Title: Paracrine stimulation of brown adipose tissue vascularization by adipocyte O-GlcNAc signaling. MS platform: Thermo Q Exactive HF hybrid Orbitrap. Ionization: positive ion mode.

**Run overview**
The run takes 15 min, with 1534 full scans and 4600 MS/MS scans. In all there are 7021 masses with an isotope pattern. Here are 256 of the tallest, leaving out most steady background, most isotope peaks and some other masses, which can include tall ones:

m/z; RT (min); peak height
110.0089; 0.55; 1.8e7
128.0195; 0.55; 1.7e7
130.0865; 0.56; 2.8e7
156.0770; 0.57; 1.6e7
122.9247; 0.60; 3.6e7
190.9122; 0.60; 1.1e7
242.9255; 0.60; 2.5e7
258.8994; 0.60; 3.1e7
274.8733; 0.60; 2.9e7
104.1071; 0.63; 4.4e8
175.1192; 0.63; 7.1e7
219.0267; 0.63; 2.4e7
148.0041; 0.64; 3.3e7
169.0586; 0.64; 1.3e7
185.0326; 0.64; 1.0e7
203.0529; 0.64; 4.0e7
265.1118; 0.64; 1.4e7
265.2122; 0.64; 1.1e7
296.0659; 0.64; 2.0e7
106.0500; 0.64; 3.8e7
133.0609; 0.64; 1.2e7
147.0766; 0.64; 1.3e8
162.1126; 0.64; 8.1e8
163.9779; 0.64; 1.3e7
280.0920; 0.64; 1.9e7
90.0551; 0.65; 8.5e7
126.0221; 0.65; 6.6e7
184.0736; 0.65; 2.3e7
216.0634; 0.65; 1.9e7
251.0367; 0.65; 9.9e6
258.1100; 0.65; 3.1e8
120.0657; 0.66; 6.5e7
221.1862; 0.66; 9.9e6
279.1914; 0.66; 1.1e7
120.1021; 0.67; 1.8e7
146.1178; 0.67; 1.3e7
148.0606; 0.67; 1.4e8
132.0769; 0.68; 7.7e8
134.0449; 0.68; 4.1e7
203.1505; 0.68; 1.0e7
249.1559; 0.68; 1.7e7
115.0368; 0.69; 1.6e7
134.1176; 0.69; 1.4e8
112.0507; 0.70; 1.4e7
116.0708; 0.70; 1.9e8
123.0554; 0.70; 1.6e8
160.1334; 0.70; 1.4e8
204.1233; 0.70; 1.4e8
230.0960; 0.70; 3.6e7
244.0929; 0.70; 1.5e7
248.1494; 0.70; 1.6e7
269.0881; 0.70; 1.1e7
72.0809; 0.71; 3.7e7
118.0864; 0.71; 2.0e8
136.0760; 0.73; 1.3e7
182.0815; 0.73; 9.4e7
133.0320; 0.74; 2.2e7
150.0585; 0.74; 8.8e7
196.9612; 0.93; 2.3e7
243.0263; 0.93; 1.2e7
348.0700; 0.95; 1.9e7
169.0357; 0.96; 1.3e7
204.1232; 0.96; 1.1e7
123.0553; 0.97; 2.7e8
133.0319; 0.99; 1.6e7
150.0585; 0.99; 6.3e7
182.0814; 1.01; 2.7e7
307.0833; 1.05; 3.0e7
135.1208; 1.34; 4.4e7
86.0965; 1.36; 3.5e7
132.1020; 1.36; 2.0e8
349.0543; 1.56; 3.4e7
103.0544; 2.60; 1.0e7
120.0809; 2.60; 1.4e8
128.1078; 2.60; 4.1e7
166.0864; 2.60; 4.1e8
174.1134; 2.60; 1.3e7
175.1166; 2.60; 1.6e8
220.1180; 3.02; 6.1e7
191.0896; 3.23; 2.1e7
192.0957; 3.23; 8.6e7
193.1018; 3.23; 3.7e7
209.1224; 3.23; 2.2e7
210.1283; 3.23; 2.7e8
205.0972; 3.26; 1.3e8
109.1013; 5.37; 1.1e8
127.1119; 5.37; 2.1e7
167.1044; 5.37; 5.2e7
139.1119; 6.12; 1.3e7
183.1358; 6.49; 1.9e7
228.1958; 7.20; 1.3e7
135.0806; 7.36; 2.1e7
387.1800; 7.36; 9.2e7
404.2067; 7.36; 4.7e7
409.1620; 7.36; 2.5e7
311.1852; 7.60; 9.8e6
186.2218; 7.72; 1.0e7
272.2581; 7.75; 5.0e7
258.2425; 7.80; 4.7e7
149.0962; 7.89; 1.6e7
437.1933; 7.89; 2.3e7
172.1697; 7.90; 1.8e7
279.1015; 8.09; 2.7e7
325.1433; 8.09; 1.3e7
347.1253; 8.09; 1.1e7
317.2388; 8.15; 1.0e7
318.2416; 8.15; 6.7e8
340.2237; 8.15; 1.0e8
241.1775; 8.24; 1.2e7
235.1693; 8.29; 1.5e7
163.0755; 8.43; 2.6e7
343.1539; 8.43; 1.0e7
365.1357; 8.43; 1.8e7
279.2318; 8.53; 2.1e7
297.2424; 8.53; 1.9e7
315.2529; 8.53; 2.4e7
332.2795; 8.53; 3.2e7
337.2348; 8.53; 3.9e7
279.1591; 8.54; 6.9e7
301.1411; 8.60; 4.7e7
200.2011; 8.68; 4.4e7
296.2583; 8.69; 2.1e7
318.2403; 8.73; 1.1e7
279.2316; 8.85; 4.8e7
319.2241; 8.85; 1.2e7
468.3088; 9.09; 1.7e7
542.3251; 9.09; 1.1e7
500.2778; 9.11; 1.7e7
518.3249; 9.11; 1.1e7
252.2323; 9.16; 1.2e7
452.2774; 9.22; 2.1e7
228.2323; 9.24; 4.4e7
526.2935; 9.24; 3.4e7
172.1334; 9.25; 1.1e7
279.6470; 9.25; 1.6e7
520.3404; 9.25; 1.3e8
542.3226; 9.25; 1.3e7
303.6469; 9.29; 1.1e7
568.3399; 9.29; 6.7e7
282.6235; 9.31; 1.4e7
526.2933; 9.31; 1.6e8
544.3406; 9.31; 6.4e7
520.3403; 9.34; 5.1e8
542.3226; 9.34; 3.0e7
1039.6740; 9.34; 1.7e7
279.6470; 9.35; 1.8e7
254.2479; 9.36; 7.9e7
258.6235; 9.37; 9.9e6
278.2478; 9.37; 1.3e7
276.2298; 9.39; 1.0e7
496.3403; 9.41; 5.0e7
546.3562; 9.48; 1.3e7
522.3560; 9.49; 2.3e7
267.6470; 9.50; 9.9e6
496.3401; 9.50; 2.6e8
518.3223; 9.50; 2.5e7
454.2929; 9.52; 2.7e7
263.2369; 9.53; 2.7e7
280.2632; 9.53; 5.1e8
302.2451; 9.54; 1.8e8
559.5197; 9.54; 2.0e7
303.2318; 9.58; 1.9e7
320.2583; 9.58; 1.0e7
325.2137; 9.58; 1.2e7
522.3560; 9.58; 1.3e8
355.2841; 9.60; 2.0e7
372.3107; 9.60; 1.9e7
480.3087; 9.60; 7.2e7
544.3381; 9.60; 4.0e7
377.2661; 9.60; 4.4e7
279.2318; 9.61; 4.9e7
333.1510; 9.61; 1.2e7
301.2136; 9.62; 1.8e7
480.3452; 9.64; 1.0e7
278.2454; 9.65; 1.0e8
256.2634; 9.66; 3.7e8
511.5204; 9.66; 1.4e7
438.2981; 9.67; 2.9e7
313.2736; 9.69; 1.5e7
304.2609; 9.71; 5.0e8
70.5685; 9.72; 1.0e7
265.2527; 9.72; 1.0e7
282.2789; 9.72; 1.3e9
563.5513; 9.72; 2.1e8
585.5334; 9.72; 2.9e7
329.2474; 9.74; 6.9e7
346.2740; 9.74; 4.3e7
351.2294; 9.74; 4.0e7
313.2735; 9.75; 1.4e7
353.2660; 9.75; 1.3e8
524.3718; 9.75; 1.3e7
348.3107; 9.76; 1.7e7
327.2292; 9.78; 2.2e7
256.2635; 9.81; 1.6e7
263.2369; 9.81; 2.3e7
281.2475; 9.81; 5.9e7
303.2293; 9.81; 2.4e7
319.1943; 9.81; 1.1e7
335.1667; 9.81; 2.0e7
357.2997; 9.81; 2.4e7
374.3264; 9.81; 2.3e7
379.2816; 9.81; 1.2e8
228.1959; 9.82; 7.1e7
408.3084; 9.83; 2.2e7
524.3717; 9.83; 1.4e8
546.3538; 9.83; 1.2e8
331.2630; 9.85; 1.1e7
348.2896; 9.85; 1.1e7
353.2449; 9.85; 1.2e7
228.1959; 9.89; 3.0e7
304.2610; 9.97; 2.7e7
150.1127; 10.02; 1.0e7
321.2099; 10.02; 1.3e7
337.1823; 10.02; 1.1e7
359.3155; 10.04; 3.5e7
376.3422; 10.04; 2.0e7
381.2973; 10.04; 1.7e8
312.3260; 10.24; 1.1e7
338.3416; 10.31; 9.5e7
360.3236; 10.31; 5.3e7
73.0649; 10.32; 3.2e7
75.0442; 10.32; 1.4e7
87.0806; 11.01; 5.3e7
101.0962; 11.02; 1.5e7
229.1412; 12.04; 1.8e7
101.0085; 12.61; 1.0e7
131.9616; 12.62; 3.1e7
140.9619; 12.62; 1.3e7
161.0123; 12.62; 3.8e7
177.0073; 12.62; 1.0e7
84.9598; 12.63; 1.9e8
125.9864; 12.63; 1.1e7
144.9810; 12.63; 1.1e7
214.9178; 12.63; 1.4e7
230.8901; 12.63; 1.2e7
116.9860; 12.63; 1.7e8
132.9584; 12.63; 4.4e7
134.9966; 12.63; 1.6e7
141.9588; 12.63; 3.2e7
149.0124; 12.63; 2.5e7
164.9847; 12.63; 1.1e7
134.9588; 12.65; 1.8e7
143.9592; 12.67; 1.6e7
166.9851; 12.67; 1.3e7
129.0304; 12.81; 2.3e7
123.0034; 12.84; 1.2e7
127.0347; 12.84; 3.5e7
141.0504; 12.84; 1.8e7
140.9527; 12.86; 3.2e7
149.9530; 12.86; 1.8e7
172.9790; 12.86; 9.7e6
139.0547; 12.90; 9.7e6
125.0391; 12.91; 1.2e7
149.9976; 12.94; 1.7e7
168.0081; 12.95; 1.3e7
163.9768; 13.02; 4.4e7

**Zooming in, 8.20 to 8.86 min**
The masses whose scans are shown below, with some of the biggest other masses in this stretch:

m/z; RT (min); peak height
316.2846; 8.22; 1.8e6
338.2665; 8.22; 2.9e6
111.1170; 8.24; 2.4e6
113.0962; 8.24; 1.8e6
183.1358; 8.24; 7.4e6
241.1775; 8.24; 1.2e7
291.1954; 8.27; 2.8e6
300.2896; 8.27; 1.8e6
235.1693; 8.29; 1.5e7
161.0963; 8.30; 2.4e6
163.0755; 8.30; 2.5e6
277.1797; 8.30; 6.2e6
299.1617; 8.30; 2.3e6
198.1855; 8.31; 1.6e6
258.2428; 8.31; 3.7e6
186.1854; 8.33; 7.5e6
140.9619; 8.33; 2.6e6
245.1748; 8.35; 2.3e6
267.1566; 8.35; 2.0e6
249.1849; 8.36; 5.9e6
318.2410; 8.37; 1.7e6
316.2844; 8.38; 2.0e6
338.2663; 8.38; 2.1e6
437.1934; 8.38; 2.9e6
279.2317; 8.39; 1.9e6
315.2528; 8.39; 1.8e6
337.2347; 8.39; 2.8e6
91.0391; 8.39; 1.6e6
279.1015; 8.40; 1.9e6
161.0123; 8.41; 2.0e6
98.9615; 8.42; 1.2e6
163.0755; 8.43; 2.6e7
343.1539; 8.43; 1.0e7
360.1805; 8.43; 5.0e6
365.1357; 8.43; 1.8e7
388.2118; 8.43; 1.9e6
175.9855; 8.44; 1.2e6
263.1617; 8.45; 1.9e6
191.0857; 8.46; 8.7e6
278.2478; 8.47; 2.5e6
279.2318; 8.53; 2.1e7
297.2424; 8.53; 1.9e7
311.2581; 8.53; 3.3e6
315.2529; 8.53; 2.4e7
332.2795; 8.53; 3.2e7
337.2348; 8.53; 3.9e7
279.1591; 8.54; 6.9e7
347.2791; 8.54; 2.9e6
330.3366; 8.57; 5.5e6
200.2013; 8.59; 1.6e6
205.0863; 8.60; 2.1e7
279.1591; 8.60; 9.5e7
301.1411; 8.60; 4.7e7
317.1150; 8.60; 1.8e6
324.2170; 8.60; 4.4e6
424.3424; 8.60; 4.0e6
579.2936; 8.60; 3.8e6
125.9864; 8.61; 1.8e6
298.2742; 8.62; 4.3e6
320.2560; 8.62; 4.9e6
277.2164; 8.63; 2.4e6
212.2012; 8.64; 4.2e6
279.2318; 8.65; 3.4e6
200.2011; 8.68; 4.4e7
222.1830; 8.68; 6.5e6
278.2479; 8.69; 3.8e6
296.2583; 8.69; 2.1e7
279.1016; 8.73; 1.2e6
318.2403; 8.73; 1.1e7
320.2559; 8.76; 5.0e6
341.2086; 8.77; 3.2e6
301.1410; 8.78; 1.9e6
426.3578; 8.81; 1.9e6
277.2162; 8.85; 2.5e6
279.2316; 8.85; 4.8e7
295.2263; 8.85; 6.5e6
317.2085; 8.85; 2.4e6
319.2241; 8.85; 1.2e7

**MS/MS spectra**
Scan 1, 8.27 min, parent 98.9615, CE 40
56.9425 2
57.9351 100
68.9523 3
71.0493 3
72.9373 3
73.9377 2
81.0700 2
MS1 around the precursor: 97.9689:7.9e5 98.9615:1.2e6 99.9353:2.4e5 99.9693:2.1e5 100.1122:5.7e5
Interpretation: Likely inorganic or metal-containing ion. (p = 0.80)

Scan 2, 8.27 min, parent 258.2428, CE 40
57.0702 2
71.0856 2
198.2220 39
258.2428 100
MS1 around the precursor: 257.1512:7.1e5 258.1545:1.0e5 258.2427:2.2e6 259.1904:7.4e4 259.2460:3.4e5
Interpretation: [M+H]+ of C15H31NO2; a weak lead is 3-(dodecylamino)propanoic acid, CCCCCCCCCCCCNCCC(=O)O or something close to it. (p = 0.52). Class: Carboxylic acids and derivatives.
Fragment ions:
- 258.2428 = precursor
- 198.2220 = C13H28N+
- 71.0856 = C5H11+
- 57.0702 = C4H9+

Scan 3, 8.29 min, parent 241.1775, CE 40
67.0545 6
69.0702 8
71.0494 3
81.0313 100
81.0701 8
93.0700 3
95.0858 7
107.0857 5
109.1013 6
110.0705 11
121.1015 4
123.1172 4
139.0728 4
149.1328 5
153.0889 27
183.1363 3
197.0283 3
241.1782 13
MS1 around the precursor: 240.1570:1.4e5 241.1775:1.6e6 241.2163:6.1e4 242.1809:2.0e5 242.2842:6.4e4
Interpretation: Tentative composition C12H26NaO3+. The call may need more than this one scan. (p = 0.54).
Fragment ions:
- 241.1782 = precursor
- 153.0889 = C7H14NaO2+
- 149.1328 = C11H17+
- 139.0728 = C6H12NaO2+
- 121.1015 = C9H13+
- 109.1013 = C8H13+
- 107.0857 = C8H11+
- 95.0858 = C7H11+
- 81.0701 = C6H9+
- 81.0313 = C3H6NaO+
- 69.0702 = C5H9+
- 67.0545 = C5H7+

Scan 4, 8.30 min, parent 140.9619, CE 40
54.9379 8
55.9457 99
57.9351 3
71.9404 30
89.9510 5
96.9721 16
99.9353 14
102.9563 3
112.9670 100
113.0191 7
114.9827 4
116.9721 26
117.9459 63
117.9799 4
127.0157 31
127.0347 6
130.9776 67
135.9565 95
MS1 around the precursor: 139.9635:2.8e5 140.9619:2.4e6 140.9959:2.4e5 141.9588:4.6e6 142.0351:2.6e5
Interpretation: Likely inorganic or metal-containing ion. (p = 0.80)

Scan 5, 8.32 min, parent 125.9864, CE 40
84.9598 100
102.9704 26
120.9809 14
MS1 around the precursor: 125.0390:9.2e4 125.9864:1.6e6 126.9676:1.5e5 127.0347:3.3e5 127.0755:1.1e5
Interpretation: Likely calcium adduct ion: CaC3H4NO2+. (p = 0.65)

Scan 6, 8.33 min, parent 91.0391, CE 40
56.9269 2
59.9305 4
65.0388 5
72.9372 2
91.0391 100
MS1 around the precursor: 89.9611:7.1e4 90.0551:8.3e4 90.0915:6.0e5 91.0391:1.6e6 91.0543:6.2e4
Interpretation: Tentative composition C3H7O3+.

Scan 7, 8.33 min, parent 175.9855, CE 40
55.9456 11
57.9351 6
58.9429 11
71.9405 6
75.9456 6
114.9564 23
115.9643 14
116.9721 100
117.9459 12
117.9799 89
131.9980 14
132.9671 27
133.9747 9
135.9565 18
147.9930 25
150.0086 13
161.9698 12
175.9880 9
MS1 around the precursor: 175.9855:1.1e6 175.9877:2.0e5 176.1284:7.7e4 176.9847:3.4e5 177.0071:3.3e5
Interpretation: Likely inorganic or metal-containing ion. (p = 0.80)

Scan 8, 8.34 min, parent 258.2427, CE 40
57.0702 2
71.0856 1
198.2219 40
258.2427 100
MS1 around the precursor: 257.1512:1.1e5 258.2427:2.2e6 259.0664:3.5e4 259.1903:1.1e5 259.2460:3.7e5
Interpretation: [M+H]+ of C15H31NO2; a weak lead is 3-(dodecylamino)propanoic acid, CCCCCCCCCCCCNCCC(=O)O or something close to it. (p = 0.52).
Fragment ions:
- 258.2427 = precursor
- 198.2219 = C13H28N+
- 57.0702 = C4H9+

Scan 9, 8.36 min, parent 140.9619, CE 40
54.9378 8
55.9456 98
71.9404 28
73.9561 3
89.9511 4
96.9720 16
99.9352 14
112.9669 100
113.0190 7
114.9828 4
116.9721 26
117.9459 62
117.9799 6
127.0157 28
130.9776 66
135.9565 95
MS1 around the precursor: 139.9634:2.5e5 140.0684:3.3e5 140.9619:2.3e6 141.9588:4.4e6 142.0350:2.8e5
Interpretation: Likely inorganic or metal-containing ion. (p = 0.80)

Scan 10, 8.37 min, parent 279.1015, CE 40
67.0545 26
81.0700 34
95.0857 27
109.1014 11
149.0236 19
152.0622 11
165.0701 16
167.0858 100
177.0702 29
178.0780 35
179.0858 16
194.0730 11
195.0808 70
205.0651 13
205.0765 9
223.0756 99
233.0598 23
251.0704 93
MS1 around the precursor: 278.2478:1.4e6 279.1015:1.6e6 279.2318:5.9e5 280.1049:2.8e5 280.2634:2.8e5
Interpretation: [M+H]+ of C18H14O3; a weak lead is 2-ethoxy-3-phenylnaphthalene-1,4-dione, CCOC1=C(c2ccccc2)C(=O)c2ccccc2C1=O or something close to it. (p = 0.51).
Fragment ions:
- 251.0704 = C16H11O3+
- 233.0598 = C16H9O2+
- 223.0756 = C15H11O2+
- 205.0651 = C15H9O+
- 195.0808 = C14H11O+
- 194.0730 = C14H10O+•
- 179.0858 = C14H11+
- 178.0780 = C14H10+•
- 177.0702 = C14H9+
- 167.0858 = C13H11+
- 165.0701 = C13H9+
- 152.0622 = C12H8+•
- 149.0236 = C8H5O3+
- 81.0700 = C6H9+
- 67.0545 = C5H7+
Candidates, with the chance of each:
- 2-ethoxy-3-phenylnaphthalene-1,4-dione, CCOC1=C(c2ccccc2)C(=O)c2ccccc2C1=O as [M+H]+: 0.30
- 2-ethoxy-6-phenylnaphthalene-1,4-dione, CCOC1=CC(=O)c2cc(-c3ccccc3)ccc2C1=O as [M+H]+: 0.07
- ethyl 2-[3-(2-hydroxyphenyl)prop-2-enoyl]benzoate, CCOC(=O)c1ccccc1C(=O)C=Cc1ccccc1O as [M+H-H2O]+: 0.04
- CCOC1=C(c2ccccc2)C(=O)C(=O)c2ccccc21 as [M+H]+ (in silico): 0.03
- none of these: 0.56

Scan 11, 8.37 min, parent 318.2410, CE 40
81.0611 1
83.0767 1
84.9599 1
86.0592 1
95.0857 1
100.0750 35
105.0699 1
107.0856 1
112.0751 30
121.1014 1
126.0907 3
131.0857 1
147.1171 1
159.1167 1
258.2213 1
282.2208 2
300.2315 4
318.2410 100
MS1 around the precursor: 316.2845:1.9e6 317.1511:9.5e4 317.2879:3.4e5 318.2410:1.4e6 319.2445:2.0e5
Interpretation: Tentative composition C18H33NNaO2+. This ion alone may not settle the call. (p = 0.84).
Fragment ions:
- 318.2410 = precursor
- 300.2315 = C18H31NNaO+
- 126.0907 = C7H12NO+
- 112.0751 = C6H10NO+
- 100.0750 = C5H10NO+

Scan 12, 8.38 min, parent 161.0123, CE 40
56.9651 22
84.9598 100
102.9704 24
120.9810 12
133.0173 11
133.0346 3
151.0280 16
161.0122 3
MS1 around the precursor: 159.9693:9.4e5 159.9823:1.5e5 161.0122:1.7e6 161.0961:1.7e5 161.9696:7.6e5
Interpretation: Likely calcium adduct ion: CaC4H9O4+. (p = 0.79)

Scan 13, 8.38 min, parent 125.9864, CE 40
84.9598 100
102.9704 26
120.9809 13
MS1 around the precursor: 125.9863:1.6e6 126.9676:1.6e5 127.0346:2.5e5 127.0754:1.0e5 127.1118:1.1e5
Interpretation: Likely calcium adduct ion: CaC3H4NO2+. (p = 0.65)

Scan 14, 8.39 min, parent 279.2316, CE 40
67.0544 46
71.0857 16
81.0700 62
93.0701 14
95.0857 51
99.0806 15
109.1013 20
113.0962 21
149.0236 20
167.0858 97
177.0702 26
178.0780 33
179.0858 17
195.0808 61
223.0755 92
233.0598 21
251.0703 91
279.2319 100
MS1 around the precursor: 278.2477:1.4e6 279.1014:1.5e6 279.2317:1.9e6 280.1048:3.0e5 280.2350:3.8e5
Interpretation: The ion is C18H31O2+. A better scan would help confirm this. Much of the strong signal is not assigned to this ion. The spectrum may be mixed.

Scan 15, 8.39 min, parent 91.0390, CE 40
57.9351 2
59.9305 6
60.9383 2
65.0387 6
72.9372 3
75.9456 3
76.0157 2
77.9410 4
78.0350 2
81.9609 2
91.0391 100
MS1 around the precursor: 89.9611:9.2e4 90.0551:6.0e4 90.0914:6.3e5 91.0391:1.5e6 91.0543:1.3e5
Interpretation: C3H7O3+; most likely C3H6O3 as [M+H]+. No structure assigned.

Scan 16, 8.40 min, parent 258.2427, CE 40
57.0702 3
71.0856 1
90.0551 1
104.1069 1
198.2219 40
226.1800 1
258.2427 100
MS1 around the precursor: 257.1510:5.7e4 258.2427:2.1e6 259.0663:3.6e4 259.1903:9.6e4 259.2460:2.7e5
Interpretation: [M+H]+ of C15H31NO2; a weak lead is 3-(dodecylamino)propanoic acid, CCCCCCCCCCCCNCCC(=O)O or something close to it. (p = 0.52). Class: Carboxylic acids and derivatives.
Fragment ions:
- 258.2427 = precursor
- 198.2219 = C13H28N+
- 57.0702 = C4H9+

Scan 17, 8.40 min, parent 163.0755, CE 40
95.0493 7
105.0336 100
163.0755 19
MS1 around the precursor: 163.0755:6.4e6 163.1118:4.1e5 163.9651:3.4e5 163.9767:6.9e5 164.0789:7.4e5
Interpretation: C10H11O2+; most likely C10H10O2 as [M+H]+. No structure assigned. (p = 0.77).
Fragment ions:
- 163.0755 = precursor
- 105.0336 = C7H5O+
- 95.0493 = C6H7O+

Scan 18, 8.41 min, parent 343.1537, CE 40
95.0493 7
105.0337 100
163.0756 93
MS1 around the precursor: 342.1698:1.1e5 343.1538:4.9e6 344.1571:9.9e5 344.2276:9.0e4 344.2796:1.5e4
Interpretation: Tentatively Di(propylene glycol) dibenzoate, CC(COCC(C)OC(=O)c1ccccc1)OC(=O)c1ccccc1 (C20H22O5, [M+H]+). (p = 0.52).
Fragment ions:
- 163.0756 = C10H11O2+
- 105.0337 = C7H5O+
- 95.0493 = C6H7O+
Candidates for C20H22O5 [M+H]+, with the chance of each:
- Di(propylene glycol) dibenzoate, CC(COCC(C)OC(=O)c1ccccc1)OC(=O)c1ccccc1: 0.52
- 2-(2-benzoyloxypropoxy)propyl benzoate, CC(COC(=O)c1ccccc1)OCC(C)OC(=O)c1ccccc1: 0.22
- 3-(3-benzoyloxypropoxy)propyl benzoate, O=C(OCCCOCCCOC(=O)c1ccccc1)c1ccccc1: 0.12
- 2-(1-benzoyloxypropan-2-yloxy)propyl benzoate, CC(COC(=O)c1ccccc1)OC(C)COC(=O)c1ccccc1: 0.06
- none of these: 0.08

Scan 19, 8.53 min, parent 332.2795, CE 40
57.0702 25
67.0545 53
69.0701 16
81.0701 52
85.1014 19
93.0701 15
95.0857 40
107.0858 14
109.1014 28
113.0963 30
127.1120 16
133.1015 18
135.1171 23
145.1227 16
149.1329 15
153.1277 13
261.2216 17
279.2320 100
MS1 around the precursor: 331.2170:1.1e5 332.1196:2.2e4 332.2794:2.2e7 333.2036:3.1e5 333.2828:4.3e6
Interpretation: C18H38NO4+; most likely C18H34O4 as [M+NH4]+. No structure assigned. (p = 0.95).
Fragment ions:
- 279.2320 = C18H31O2+
- 261.2216 = C18H29O+
- 153.1277 = C10H17O+
- 149.1329 = C11H17+
- 145.1227 = C8H17O2+
- 135.1171 = C10H15+
- 133.1015 = C10H13+
- 127.1120 = C8H15O+
- 113.0963 = C7H13O+
- 109.1014 = C8H13+
- 107.0858 = C8H11+
- 95.0857 = C7H11+
- 93.0701 = C7H9+
- 85.1014 = C6H13+
- 81.0701 = C6H9+
- 69.0701 = C5H9+
- 67.0545 = C5H7+
- 57.0702 = C4H9+

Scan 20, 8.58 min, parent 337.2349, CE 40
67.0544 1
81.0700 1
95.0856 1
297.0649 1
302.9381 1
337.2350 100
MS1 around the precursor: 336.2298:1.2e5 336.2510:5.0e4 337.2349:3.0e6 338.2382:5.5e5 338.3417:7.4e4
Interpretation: Appears at about the same time as scan 19, and the two masses fit one molecule, C18H34O4, as [M+NH4]+ there and [M+Na]+ here. Tentatively the lipid FA 18:1;O2 (C18H34O4, [M+Na]+). This ion alone may not settle the call. (p = 0.60).
Fragment ions:
- 337.2350 = precursor
- 95.0856 = C7H11+
- 81.0700 = C6H9+
- 67.0544 = C5H7+

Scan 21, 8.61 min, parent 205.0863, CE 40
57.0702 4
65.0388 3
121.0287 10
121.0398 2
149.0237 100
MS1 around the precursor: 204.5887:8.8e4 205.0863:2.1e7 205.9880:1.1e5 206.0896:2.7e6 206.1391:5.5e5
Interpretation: Likely Monobutyl phthalate, CCCCOC(=O)c1ccccc1C(=O)O (C12H14O4, [M+H-H2O]+). (p = 0.82).
Fragment ions:
- 149.0237 = C8H5O3+ (piece *C(=O)c1ccccc1C(=O)O)
- 121.0287 = C7H5O2+ (piece *c1ccccc1C(=O)O)
Candidates for C12H14O4 [M+H-H2O]+, with the chance of each:
- Monobutyl phthalate, CCCCOC(=O)c1ccccc1C(=O)O: 0.82
- none of these: 0.18

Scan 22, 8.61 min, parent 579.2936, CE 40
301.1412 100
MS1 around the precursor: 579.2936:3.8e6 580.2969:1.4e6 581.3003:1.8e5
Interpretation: The ion is C32H44NaO8+. (p = 0.92).
Fragment ions:
- 301.1412 = C16H22NaO4+

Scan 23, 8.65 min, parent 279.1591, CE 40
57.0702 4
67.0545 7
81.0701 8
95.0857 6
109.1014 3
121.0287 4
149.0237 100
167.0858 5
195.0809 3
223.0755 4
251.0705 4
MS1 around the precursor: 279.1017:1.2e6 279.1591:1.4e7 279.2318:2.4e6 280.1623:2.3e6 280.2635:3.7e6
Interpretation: [M+H]+ of C16H22O4. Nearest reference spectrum Dibutyl phthalate, CCCCOC(=O)c1ccccc1C(=O)OCCCC; the fit is partial, so an isomer is as likely. Ambiguous: Diisobutyl phthalate (CC(C)COC(=O)c1ccccc1C(=O)OCC(C)C) fits too.
Fragment ions:
- 149.0237 = C8H5O3+
- 121.0287 = C7H5O2+
- 109.1014 = C8H13+
- 95.0857 = C7H11+
- 81.0701 = C6H9+
- 67.0545 = C5H7+
- 57.0702 = C4H9+

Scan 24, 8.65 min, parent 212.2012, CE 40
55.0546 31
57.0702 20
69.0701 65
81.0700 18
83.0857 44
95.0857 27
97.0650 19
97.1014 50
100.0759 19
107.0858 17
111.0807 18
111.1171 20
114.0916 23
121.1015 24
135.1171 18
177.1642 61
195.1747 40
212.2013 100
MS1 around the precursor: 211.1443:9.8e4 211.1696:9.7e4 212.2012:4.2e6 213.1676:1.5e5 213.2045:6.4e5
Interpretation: The ion is C13H26NO+. (p = 1.00).
Fragment ions:
- 212.2013 = precursor
- 195.1747 = C13H23O+
- 177.1642 = C13H21+
- 135.1171 = C10H15+
- 114.0916 = C6H12NO+
- 111.1171 = C8H15+
- 111.0807 = C7H11O+
- 107.0858 = C8H11+
- 100.0759 = C5H10NO+
- 97.1014 = C7H13+
- 97.0650 = C6H9O+
- 95.0857 = C7H11+
- 83.0857 = C6H11+
- 81.0700 = C6H9+
- 69.0701 = C5H9+
- 57.0702 = C4H9+
- 55.0546 = C4H7+

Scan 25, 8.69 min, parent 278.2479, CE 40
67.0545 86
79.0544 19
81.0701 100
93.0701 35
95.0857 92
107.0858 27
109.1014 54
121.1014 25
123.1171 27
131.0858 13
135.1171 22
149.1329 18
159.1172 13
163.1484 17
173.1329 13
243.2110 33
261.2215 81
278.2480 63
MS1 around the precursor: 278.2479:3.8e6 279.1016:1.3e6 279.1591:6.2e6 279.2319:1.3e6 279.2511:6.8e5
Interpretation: The ion is C18H32NO+. (p = 0.98). Class: Fatty Acyls.
Fragment ions:
- 278.2480 = precursor
- 261.2215 = C18H29O+
- 243.2110 = C18H27+
- 163.1484 = C12H19+
- 149.1329 = C11H17+
- 135.1171 = C10H15+
- 131.0858 = C10H11+
- 123.1171 = C9H15+
- 121.1014 = C9H13+
- 109.1014 = C8H13+
- 107.0858 = C8H11+
- 95.0857 = C7H11+
- 93.0701 = C7H9+
- 81.0701 = C6H9+
- 79.0544 = C6H7+
- 67.0545 = C5H7+

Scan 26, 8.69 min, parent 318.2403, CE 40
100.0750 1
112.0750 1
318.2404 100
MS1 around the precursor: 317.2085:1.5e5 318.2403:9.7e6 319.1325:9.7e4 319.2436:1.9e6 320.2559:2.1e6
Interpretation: The ion is C18H33NNaO2+. This ion alone may not settle the call. (p = 0.97).
Fragment ions:
- 318.2404 = precursor
- 112.0750 = C6H10NO+
- 100.0750 = C5H10NO+

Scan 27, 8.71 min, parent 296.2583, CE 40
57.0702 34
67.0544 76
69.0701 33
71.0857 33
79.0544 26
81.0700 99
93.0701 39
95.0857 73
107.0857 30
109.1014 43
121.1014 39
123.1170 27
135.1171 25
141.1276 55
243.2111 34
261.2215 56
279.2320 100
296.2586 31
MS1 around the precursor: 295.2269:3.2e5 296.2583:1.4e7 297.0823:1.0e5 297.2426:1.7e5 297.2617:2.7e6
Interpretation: The ion is C18H34NO2+. (p = 1.00).
Fragment ions:
- 296.2586 = precursor
- 279.2320 = C18H31O2+
- 261.2215 = C18H29O+
- 243.2111 = C18H27+
- 141.1276 = C9H17O+
- 135.1171 = C10H15+
- 123.1170 = C9H15+
- 121.1014 = C9H13+
- 109.1014 = C8H13+
- 107.0857 = C8H11+
- 95.0857 = C7H11+
- 93.0701 = C7H9+
- 81.0700 = C6H9+
- 79.0544 = C6H7+
- 71.0857 = C5H11+
- 69.0701 = C5H9+
- 67.0544 = C5H7+
- 57.0702 = C4H9+

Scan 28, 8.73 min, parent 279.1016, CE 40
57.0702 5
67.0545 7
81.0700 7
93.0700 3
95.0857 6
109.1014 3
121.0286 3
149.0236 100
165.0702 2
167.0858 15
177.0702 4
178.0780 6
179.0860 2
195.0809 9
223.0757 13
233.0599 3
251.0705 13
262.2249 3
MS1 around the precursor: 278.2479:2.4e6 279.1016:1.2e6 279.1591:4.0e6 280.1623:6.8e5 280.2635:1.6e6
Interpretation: The ion is C18H15O3+. (p = 0.98).
Fragment ions:
- 251.0705 = C16H11O3+
- 223.0757 = C15H11O2+
- 195.0809 = C14H11O+
- 177.0702 = C14H9+
- 167.0858 = C13H11+
- 149.0236 = C8H5O3+
- 81.0700 = C6H9+
- 67.0545 = C5H7+

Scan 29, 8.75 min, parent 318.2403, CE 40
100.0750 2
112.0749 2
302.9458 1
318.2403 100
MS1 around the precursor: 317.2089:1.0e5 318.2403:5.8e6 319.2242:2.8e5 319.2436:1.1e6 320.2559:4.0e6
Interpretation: The ion is C18H33NNaO2+. This ion alone may not settle the call. (p = 0.97).
Fragment ions:
- 318.2403 = precursor
- 112.0749 = C6H10NO+
- 100.0750 = C5H10NO+

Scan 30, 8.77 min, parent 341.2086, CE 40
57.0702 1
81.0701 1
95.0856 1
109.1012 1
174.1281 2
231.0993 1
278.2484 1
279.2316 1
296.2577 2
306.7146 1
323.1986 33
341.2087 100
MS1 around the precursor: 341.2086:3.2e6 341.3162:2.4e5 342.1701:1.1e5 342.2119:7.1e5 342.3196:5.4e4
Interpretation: Tentative composition C20H30NaO3+. The call may need more than this one scan. (p = 0.66).
Fragment ions:
- 341.2087 = precursor
- 323.1986 = C20H28NaO2+
- 57.0702 = C4H9+

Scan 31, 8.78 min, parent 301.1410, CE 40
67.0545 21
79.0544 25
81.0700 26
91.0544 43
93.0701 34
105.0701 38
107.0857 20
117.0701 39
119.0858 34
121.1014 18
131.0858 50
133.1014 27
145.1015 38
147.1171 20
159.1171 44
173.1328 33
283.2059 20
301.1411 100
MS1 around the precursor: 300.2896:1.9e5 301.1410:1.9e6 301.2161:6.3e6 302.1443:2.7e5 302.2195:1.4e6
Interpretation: C16H22NaO4+; most likely C16H22O4 as [M+Na]+. No structure assigned. (p = 0.88) The spectrum may be mixed.
Fragment ions:
- 301.1411 = precursor
- 173.1328 = C13H17+
- 159.1171 = C12H15+
- 147.1171 = C11H15+
- 145.1015 = C11H13+
- 133.1014 = C10H13+
- 131.0858 = C10H11+
- 121.1014 = C9H13+
- 119.0858 = C9H11+
- 117.0701 = C9H9+
- 107.0857 = C8H11+
- 105.0701 = C8H9+
- 93.0701 = C7H9+
- 91.0544 = C7H7+
- 81.0700 = C6H9+
- 79.0544 = C6H7+
- 67.0545 = C5H7+

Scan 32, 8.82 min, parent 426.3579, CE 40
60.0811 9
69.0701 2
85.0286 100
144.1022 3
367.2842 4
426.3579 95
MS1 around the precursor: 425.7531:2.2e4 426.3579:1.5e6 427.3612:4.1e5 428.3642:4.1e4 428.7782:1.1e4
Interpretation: The ion is C25H48NO4+. (p = 1.00).
Fragment ions:
- 426.3579 = precursor
- 85.0286 = C4H5O2+
- 60.0811 = C3H10N+

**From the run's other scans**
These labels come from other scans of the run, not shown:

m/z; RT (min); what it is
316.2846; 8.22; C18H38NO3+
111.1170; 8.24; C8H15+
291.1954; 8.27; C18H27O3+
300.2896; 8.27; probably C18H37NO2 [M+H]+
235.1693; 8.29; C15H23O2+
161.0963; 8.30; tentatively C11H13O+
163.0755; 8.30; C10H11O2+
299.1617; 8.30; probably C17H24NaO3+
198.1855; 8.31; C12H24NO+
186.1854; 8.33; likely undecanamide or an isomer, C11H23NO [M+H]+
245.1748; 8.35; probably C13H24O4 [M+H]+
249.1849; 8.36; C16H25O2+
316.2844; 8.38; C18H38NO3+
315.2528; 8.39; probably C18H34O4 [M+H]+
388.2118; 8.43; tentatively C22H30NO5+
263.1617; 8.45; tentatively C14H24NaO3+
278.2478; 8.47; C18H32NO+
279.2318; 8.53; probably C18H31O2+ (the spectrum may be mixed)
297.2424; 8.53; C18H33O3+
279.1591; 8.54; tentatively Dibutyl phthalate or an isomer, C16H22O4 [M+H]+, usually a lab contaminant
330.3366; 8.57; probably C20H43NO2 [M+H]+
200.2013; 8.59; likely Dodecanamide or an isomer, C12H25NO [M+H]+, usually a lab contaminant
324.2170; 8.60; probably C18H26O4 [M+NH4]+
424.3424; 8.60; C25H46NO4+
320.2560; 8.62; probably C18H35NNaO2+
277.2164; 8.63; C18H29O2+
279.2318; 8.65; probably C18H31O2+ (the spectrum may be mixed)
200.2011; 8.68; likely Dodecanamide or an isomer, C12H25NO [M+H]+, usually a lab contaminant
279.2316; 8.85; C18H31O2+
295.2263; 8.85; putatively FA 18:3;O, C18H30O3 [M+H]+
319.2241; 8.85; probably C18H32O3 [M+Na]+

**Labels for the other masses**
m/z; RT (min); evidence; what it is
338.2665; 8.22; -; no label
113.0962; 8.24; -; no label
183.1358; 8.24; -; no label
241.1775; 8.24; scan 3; tentatively C12H26NaO3+
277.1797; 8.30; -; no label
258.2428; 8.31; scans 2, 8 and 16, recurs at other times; tentatively 3-(dodecylamino)propanoic acid or an isomer, C15H31NO2 [M+H]+, usually a lab contaminant (perhaps background, or a peak's tail)
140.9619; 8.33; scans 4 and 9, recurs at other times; probably an inorganic or metal-containing ion (perhaps background, or a peak's tail)
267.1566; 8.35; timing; probably [M+Na]+ of the molecule that gives 245.1748 (C13H24O4)
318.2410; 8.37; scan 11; tentatively C18H33NNaO2+
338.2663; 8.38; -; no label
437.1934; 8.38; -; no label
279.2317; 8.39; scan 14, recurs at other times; probably C18H31O2+ (the spectrum may be mixed) (perhaps background, or a peak's tail)
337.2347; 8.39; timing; probably [M+Na]+ of the molecule that gives 315.2528 (C18H34O4)
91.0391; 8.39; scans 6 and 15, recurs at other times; probably C3H6O3 [M+H]+ (perhaps background, or a peak's tail)
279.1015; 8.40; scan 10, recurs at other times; tentatively 2-ethoxy-3-phenylnaphthalene-1,4-dione or an isomer, C18H14O3 [M+H]+ (perhaps background, or a peak's tail)
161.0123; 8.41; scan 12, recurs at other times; probably a calcium adduct ion (perhaps background, or a peak's tail)
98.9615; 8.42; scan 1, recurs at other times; probably an inorganic or metal-containing ion (perhaps background, or a peak's tail)
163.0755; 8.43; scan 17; probably C10H10O2 [M+H]+
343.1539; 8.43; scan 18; tentatively Di(propylene glycol) dibenzoate, C20H22O5 [M+H]+, usually a lab contaminant
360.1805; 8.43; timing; probably [M+NH4]+ of the molecule that gives 343.1539 (tentatively Di(propylene glycol) dibenzoate), usually a lab contaminant
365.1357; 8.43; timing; probably [M+Na]+ of the molecule that gives 343.1539 (tentatively Di(propylene glycol) dibenzoate), usually a lab contaminant
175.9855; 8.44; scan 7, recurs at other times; probably an inorganic or metal-containing ion (perhaps background, or a peak's tail)
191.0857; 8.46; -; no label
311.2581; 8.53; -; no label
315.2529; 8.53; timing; probably [M+H]+ of the molecule that gives 337.2348 (tentatively FA 18:1;O2)
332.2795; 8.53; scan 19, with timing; probably [M+NH4]+ of the molecule that gives 337.2348 (tentatively FA 18:1;O2)
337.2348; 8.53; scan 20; tentatively FA 18:1;O2, C18H34O4 [M+Na]+
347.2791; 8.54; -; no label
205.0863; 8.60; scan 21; likely Monobutyl phthalate, C12H14O4 [M+H-H2O]+, usually a lab contaminant
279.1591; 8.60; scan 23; tentatively Dibutyl phthalate or an isomer, C16H22O4 [M+H]+, usually a lab contaminant
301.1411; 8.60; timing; probably [M+Na]+ of the molecule that gives 279.1591 (tentatively Dibutyl phthalate or an isomer), usually a lab contaminant
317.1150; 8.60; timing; probably [M+K]+ of the molecule that gives 279.1591 (tentatively Dibutyl phthalate or an isomer), usually a lab contaminant
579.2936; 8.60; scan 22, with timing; probably [2M+Na]+ of the molecule that gives 279.1591 (tentatively Dibutyl phthalate or an isomer), usually a lab contaminant
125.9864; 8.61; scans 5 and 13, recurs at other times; probably a calcium adduct ion (perhaps background, or a peak's tail)
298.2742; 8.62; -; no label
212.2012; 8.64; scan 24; C13H26NO+
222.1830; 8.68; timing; probably [M+Na]+ of the molecule that gives 200.2011 (likely Dodecanamide or an isomer), usually a lab contaminant
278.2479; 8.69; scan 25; C18H32NO+
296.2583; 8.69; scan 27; C18H34NO2+
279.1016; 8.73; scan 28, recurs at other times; C18H15O3+ (perhaps background, or a peak's tail)
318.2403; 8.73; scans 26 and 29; probably C18H33NNaO2+
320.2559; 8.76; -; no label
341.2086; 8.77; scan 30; tentatively C20H30NaO3+
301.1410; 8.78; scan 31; probably C16H22O4 [M+Na]+ (the spectrum may be mixed)
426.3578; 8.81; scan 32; C25H48NO4+
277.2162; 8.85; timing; probably [M+H-H2O]+ of the molecule that gives 295.2263 (putatively FA 18:3;O)
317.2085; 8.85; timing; probably [M+Na]+ of the molecule that gives 295.2263 (putatively FA 18:3;O)

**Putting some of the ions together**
- At 8.35 min, 2 masses probably come from one molecule, C13H24O4: 245.1748 [M+H]+ and 267.1566 [M+Na]+.
- At 8.39 min, 2 masses probably come from one molecule, C18H34O4: 315.2528 [M+H]+ and 337.2347 [M+Na]+.
- At 8.43 min, 3 masses probably come from one molecule, tentatively Di(propylene glycol) dibenzoate (C20H22O5), usually a lab contaminant: 343.1539 [M+H]+, 365.1357 [M+Na]+ and 360.1805 [M+NH4]+.
- At 8.53 min, 3 masses probably come from one molecule, tentatively FA 18:1;O2 (C18H34O4): 337.2348 [M+Na]+, 315.2529 [M+H]+ and 332.2795 [M+NH4]+.
- At 8.60 min, 4 masses probably come from one molecule, tentatively Dibutyl phthalate or an isomer (C16H22O4), usually a lab contaminant: 279.1591 [M+H]+, 301.1411 [M+Na]+, 317.1150 [M+K]+ and 579.2936 [2M+Na]+.
- At 8.68 min, 2 masses probably come from one molecule, likely Dodecanamide or an isomer (C12H25NO), usually a lab contaminant: 200.2011 [M+H]+ and 222.1830 [M+Na]+.
- At 8.85 min, 3 masses probably come from one molecule, putatively FA 18:3;O (C18H30O3): 295.2263 [M+H]+, 317.2085 [M+Na]+ and 277.2162 [M+H-H2O]+.